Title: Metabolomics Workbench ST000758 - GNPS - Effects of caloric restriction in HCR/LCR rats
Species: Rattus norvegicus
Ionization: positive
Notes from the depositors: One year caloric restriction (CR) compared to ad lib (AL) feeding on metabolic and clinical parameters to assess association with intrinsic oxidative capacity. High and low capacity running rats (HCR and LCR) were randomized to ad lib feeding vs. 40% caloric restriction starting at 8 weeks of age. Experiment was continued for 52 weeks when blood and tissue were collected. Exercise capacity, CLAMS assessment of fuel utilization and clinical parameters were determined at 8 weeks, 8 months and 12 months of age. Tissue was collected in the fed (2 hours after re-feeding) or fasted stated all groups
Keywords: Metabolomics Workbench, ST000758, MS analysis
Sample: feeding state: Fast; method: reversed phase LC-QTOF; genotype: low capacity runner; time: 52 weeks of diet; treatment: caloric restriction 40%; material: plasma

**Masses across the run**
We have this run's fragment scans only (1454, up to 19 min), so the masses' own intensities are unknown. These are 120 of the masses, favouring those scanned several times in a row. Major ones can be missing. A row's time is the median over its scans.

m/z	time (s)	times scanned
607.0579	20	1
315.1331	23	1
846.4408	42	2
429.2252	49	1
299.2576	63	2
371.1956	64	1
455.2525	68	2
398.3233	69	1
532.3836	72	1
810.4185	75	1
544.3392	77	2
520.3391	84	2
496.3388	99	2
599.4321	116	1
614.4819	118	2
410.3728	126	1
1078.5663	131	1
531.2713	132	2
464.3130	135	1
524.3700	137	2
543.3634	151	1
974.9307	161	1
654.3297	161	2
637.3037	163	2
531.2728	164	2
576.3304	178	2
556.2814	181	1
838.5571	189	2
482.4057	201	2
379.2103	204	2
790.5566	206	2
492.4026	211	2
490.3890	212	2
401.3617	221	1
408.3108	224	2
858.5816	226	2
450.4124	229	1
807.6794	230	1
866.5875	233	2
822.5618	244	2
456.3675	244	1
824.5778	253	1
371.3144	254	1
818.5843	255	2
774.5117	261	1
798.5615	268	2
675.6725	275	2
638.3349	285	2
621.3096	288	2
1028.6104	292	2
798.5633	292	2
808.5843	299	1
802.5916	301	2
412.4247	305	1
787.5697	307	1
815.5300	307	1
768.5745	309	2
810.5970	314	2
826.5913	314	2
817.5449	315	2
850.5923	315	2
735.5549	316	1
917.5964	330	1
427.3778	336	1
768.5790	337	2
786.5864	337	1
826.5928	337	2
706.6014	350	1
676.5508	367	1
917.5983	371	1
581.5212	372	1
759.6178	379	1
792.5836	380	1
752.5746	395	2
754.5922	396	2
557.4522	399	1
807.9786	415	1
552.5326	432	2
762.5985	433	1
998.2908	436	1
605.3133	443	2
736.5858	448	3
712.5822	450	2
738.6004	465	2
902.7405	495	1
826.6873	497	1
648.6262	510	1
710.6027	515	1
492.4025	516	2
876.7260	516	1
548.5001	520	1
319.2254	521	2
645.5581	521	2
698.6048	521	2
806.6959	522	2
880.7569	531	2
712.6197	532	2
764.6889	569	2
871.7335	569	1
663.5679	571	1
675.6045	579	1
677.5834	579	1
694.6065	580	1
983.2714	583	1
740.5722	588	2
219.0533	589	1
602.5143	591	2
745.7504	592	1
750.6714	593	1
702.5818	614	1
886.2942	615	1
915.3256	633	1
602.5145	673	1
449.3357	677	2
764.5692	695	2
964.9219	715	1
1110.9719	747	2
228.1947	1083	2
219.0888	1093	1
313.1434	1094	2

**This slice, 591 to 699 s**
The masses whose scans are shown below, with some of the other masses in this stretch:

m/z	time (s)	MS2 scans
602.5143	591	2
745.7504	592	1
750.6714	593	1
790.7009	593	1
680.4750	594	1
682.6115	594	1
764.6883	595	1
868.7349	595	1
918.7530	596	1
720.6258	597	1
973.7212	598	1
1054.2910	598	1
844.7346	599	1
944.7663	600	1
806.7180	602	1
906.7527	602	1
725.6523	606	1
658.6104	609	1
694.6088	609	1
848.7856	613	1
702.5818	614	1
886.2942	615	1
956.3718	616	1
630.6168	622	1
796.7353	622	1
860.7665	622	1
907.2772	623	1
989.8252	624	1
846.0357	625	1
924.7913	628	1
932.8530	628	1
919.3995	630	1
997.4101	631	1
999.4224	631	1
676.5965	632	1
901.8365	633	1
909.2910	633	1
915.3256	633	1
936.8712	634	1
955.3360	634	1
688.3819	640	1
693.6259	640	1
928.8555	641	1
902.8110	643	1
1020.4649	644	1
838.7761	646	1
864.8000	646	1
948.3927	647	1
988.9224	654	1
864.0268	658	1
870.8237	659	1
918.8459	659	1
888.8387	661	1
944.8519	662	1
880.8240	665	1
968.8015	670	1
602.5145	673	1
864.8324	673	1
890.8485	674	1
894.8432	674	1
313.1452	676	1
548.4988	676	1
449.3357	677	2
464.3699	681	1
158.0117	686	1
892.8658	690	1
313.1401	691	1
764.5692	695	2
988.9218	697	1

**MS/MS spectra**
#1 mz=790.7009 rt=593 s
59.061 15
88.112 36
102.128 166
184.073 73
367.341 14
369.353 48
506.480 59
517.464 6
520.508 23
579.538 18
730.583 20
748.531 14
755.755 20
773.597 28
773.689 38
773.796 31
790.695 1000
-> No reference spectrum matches. No confident formula. Low-mass fragments fit 102.128 C6H16N+, 88.112 C5H14N+, 59.061 C2H7N2+.

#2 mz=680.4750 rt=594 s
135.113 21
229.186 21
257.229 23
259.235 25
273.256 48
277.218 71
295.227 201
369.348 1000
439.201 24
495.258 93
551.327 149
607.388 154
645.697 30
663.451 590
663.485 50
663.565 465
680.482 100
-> Tentatively Tris(2,4-di-tert-butylphenyl)phosphate, CC(C)(C)c1ccc(OP(=O)(Oc2ccc(C(C)(C)C)cc2C(C)(C)C)Oc2ccc(C(C)(C)C)cc2C(C)(C)C)c(C(C)(C)C)c1 or a related isomer (C42H63O4P, [M+NH4]+). Estimated probability 0.61.
Chance of each structure for C42H63O4P [M+NH4]+:
- Tris(2,4-di-tert-butylphenyl)phosphate, CC(C)(C)c1ccc(OP(=O)(Oc2ccc(C(C)(C)C)cc2C(C)(C)C)Oc2ccc(C(C)(C)C)cc2C(C)(C)C)c(C(C)(C)C)c1 0.41
- tris(3,5-ditert-butylphenyl) phosphate, CC(C)(C)c1cc(OP(=O)(Oc2cc(C(C)(C)C)cc(C(C)(C)C)c2)Oc2cc(C(C)(C)C)cc(C(C)(C)C)c2)cc(C(C)(C)C)c1 0.04
- something else 0.55
Peak assignments:
- 273.256 C20H33+
- 369.348 C27H45+
- 551.327 C34H48O4P+
- 607.388 C38H56O4P+ (C4H11N lost)
- 663.451 C42H64O4P+ (NH3 lost)
- 680.482 C42H67NO4P+ precursor

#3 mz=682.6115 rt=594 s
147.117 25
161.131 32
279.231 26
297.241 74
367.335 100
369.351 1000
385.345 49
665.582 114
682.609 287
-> [M+NH4]+ of CE 18:2;O, C45H76O3. Estimated probability 0.98.
Peak assignments:
- 297.241 C18H33O3+
- 367.335 C27H43+
- 369.351 C27H45+
- 385.345 C27H45O+
- 665.582 C45H77O3+ (NH3 lost)
- 682.609 C45H80NO3+ precursor

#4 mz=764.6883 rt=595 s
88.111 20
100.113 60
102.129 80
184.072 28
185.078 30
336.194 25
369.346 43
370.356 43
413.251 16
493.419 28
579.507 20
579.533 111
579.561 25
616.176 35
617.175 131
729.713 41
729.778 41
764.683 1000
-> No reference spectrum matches. No confident formula. Low-mass fragments fit 102.129 C6H16N+, 100.113 C6H14N+.

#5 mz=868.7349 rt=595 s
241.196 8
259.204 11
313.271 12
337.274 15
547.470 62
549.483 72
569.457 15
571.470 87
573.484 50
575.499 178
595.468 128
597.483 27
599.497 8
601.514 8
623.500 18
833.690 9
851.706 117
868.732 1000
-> Level 3: TG 52:6 | C55H94O6 | [M+NH4]+.
Peak assignments:
- 241.196 C18H25+
- 259.204 C18H27O+
- 313.271 C19H37O3+
- 337.274 C21H37O3+
- 547.470 C35H63O4+
- 549.483 C35H65O4+
- 569.457 C37H61O4+
- 571.470 C37H63O4+
- 573.484 C37H65O4+
- 575.499 C37H67O4+
- 595.468 C39H63O4+
- 597.483 C39H65O4+
- 601.514 C39H69O4+
- 623.500 C41H67O4+
- 851.706 C55H95O6+ (NH3 lost)
- 868.732 C55H98NO6+ precursor

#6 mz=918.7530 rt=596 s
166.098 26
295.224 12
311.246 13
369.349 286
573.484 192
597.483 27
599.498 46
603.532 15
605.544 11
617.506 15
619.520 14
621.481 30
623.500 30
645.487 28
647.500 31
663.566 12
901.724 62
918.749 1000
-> Tentative composition C59H100NO6+.
Peak assignments:
- 295.224 C18H31O3+
- 369.349 C27H45+
- 573.484 C37H65O4+
- 597.483 C39H65O4+
- 603.532 C39H71O4+
- 623.500 C41H67O4+
- 645.487 C43H65O4+
- 647.500 C43H67O4+
- 663.566 C45H75O3+
- 901.724 C59H97O6+ (NH3 lost)
- 918.749 C59H100NO6+ precursor

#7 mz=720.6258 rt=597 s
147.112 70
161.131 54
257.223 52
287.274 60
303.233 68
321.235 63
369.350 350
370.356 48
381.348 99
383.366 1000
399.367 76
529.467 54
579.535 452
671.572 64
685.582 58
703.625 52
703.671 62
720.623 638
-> Tentative composition C48H82NO3+. Estimated probability 0.86. Class: Steroids and steroid derivatives. This scan alone may not settle the call.
Peak assignments:
- 161.131 C12H17+
- 287.274 C21H35+
- 303.233 C20H31O2+
- 369.350 C27H45+
- 381.348 C28H45+
- 383.366 C28H47+
- 671.572 C47H75O2+
- 720.623 C48H82NO3+ precursor

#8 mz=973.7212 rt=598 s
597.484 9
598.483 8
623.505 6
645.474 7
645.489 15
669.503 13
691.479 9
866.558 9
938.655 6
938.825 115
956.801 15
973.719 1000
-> Tentative composition C63H98NaO6+. Another ion of the same compound would help confirm this.

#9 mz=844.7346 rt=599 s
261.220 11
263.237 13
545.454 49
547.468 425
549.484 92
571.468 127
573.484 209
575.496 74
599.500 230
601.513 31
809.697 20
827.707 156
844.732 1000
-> Level 3: TG 50:4 | C53H94O6 | [M+NH4]+.
Peak assignments:
- 545.454 C35H61O4+
- 547.468 C35H63O4+
- 549.484 C35H65O4+
- 571.468 C37H63O4+
- 573.484 C37H65O4+
- 599.500 C39H67O4+
- 809.697 C53H93O5+ (H2O + NH3 lost)
- 827.707 C53H95O6+ (NH3 lost)
- 844.732 C53H98NO6+ precursor

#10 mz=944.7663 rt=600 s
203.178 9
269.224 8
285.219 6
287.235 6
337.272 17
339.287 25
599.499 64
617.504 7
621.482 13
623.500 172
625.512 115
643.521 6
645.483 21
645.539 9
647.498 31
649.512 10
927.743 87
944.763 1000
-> Level 3: TG 58:10 | C61H98O6 | [M+NH4]+.
Peak assignments:
- 203.178 C15H23+
- 269.224 C20H29+
- 337.272 C21H37O3+
- 339.287 C21H39O3+
- 599.499 C39H67O4+
- 623.500 C41H67O4+
- 645.483 C43H65O4+
- 645.539 C41H73O5+
- 647.498 C43H67O4+
- 927.743 C61H99O6+ (NH3 lost)
- 944.763 C61H102NO6+ precursor

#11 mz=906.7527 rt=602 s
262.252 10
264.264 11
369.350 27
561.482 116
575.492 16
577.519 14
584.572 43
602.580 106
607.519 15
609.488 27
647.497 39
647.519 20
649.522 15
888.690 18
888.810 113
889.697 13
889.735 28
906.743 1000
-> [M+NH4]+ of TG 55:8, C58H96O6 (rule-based lipid annotation).
Peak assignments:
- 262.252 C18H32N+
- 369.350 C27H45+
- 577.519 C37H69O4+
- 609.488 C40H65O4+
- 647.497 C43H67O4+
- 647.519 C40H71O6+
- 649.522 C43H69O4+
- 906.743 C58H100NO6+ precursor

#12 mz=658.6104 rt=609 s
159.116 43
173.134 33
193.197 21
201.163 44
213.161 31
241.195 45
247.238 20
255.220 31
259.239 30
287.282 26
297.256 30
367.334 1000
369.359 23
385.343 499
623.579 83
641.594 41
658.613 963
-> Tentative composition C43H80NO3+. Another ion of the same compound would help confirm this. Some main peaks are unassigned, so the spectrum may be mixed.

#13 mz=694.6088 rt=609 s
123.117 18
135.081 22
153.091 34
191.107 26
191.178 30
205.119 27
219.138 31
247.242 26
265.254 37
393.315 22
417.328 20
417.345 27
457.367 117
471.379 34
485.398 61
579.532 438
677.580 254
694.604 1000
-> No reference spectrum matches. Formula candidates: C41H80N3O5+ 0.35.

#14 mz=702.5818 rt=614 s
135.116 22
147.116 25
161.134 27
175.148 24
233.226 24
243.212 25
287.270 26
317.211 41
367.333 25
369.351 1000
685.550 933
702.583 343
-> A weak lead: CE 20:6;O, C47H72O3, [M+NH4]+. Estimated probability 0.59.
Peak assignments:
- 317.211 C20H29O3+
- 369.351 C27H45+
- 685.550 C47H73O3+ (NH3 lost)
- 702.583 C47H76NO3+ precursor

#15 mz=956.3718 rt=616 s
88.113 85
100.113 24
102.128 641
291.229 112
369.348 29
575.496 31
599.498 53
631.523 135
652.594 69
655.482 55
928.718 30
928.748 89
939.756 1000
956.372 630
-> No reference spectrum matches. No confident formula. Low-mass fragments fit 102.128 C6H16N+, 88.113 C5H14N+.

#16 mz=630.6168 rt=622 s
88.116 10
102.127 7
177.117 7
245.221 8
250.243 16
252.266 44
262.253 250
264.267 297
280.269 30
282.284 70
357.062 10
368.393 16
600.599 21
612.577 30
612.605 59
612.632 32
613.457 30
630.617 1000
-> Composition C42H80NO2+; not identified further. Estimated probability 0.98. Class: Sphingolipids. This scan alone may not settle the call.
Peak assignments:
- 262.253 C18H32N+
- 264.267 C18H34N+
- 612.605 C42H78NO+ (H2O lost)
- 630.617 C42H80NO2+ precursor

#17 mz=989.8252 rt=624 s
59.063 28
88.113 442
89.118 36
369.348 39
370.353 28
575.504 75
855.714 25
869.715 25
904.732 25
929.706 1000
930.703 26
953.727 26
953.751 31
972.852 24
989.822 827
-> Tentative composition C63H109N2O6+. Another ion of the same compound would help confirm this.

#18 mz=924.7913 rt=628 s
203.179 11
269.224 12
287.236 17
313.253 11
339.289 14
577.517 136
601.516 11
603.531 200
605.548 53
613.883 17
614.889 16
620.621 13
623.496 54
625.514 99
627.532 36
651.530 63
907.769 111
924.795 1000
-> Composition C59H106NO6+; not identified further. Estimated probability 1.00. Class: Glycerolipids.
Peak assignments:
- 203.179 C15H23+
- 269.224 C20H29+
- 287.236 C20H31O+
- 313.253 C22H33O+
- 339.289 C21H39O3+
- 577.517 C37H69O4+
- 601.516 C39H69O4+
- 603.531 C39H71O4+
- 605.548 C39H73O4+
- 625.514 C41H69O4+
- 627.532 C41H71O4+
- 651.530 C43H71O4+
- 907.769 C59H103O6+ (NH3 lost)
- 924.795 C59H106NO6+ precursor

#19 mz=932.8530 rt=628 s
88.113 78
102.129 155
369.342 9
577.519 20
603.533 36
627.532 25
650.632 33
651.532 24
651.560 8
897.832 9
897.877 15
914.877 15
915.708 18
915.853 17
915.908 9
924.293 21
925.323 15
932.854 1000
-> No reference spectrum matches. No confident formula. Low-mass fragments fit 102.129 C6H16N+, 88.113 C5H14N+.

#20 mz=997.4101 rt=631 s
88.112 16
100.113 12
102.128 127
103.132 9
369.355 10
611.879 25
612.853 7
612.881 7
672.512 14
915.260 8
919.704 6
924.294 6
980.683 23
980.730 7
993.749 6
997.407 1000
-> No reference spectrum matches. No confident formula. Low-mass fragments fit 102.128 C6H16N+, 100.113 C6H14N+, 88.112 C5H14N+.

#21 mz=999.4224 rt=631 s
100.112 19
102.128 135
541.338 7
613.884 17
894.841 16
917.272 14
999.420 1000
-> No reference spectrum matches. No confident formula. Low-mass fragments fit 102.128 C6H16N+, 100.112 C6H14N+.

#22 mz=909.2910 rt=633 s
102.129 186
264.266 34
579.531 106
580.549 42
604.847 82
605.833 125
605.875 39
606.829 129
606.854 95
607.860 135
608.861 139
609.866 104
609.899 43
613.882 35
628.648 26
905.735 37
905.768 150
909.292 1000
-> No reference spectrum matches. No confident formula. Low-mass fragments fit 102.129 C6H16N+.

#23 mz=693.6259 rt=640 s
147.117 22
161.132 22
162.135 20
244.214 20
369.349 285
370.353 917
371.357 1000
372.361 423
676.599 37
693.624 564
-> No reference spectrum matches. Formula candidates: C46H81N2O2+ 0.39.

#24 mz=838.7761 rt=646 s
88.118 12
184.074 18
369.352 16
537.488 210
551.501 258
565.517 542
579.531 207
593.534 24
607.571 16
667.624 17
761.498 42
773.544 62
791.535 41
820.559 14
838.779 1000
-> Tentative composition C52H104NO6+.
Peak assignments:
- 537.488 C34H65O4+
- 551.501 C35H67O4+
- 565.517 C36H69O4+
- 579.531 C37H71O4+
- 838.779 C52H104NO6+ precursor

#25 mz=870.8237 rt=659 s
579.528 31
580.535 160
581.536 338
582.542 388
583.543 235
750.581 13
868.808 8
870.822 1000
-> Tentative composition C57H108NO4+. Another ion of the same compound would help confirm this. Estimated probability 0.68.
Peak assignments:
- 582.542 C36H72NO4+
- 583.543 C40H71O2+
- 870.822 C57H108NO4+ precursor

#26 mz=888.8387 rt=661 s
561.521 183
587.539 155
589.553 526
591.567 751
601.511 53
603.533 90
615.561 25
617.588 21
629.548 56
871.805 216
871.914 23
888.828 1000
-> Tentative composition C57H110NO5+.
Peak assignments:
- 561.521 C37H69O3+
- 587.539 C39H71O3+
- 589.553 C39H73O3+
- 591.567 C39H75O3+
- 603.533 C39H71O4+
- 871.805 C57H107O5+ (NH3 lost)
- 888.828 C57H110NO5+ precursor

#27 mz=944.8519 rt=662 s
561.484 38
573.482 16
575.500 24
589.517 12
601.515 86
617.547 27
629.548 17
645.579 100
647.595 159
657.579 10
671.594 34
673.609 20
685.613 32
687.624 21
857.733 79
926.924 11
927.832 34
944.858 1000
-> Tentative composition C60H114NO6+.
Peak assignments:
- 561.484 C36H65O4+
- 573.482 C37H65O4+
- 575.500 C37H67O4+
- 589.517 C38H69O4+
- 601.515 C39H69O4+
- 617.547 C40H73O4+
- 629.548 C41H73O4+
- 645.579 C42H77O4+
- 647.595 C42H79O4+
- 657.579 C43H77O4+
- 671.594 C44H79O4+
- 673.609 C44H81O4+
- 685.613 C45H81O4+
- 687.624 C45H83O4+
- 927.832 C60H111O6+ (NH3 lost)
- 944.858 C60H114NO6+ precursor

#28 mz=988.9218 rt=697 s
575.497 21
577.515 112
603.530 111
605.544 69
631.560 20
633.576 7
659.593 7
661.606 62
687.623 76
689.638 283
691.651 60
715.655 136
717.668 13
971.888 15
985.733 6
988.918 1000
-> Composition C63H122NO6+; not identified further. Estimated probability 1.00. Class: Glycerolipids.
Peak assignments:
- 577.515 C37H69O4+
- 603.530 C39H71O4+
- 631.560 C41H75O4+
- 687.623 C45H83O4+
- 715.655 C47H87O4+
- 988.918 C63H122NO6+ precursor

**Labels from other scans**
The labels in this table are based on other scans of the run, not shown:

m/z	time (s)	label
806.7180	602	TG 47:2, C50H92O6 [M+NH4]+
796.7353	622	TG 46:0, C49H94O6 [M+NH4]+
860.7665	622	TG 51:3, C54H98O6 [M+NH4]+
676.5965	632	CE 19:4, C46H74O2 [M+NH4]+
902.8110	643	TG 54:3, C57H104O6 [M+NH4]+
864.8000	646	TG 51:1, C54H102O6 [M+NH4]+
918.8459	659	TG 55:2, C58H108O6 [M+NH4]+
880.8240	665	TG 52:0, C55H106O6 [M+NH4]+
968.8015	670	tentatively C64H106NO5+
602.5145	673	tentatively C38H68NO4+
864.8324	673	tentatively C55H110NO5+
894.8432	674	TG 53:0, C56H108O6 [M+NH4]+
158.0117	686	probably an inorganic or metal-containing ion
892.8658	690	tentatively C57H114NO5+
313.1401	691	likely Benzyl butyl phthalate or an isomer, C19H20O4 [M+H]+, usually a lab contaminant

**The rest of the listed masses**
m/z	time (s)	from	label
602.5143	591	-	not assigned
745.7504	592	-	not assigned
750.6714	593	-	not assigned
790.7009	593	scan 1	not assigned
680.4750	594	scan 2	tentatively Tris(2,4-di-tert-butylphenyl)phosphate or an isomer, C42H63O4P [M+NH4]+, usually a lab contaminant
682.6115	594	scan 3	CE 18:2;O, C45H76O3 [M+NH4]+
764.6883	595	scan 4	not assigned
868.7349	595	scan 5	TG 52:6, C55H94O6 [M+NH4]+
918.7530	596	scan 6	tentatively C59H100NO6+
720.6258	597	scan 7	tentatively C48H82NO3+
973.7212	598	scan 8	tentatively C63H98NaO6+
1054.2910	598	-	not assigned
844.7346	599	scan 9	TG 50:4, C53H94O6 [M+NH4]+
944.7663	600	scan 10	TG 58:10, C61H98O6 [M+NH4]+
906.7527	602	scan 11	TG 55:8, C58H96O6 [M+NH4]+
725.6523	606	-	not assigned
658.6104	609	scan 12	tentatively C43H80NO3+ (the spectrum may be mixed)
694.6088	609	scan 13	not assigned
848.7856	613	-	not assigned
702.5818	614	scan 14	tentatively CE 20:6;O, C47H72O3 [M+NH4]+
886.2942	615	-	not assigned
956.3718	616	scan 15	not assigned
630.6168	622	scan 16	probably C42H80NO2+
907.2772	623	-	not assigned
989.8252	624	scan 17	tentatively C63H109N2O6+
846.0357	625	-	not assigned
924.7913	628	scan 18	C59H106NO6+
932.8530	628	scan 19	not assigned
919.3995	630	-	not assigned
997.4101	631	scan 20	not assigned
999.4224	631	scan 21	not assigned
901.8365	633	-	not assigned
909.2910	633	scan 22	not assigned
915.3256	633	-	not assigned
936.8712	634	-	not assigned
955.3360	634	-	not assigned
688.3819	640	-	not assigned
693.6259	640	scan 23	not assigned
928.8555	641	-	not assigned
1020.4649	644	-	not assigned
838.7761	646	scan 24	tentatively C52H104NO6+
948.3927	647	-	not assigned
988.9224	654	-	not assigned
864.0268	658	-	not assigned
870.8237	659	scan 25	tentatively C57H108NO4+
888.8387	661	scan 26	tentatively C57H110NO5+
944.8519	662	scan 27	tentatively C60H114NO6+
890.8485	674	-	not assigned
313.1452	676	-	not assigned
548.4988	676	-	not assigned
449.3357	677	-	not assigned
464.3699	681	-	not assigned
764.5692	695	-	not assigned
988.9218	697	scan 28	C63H122NO6+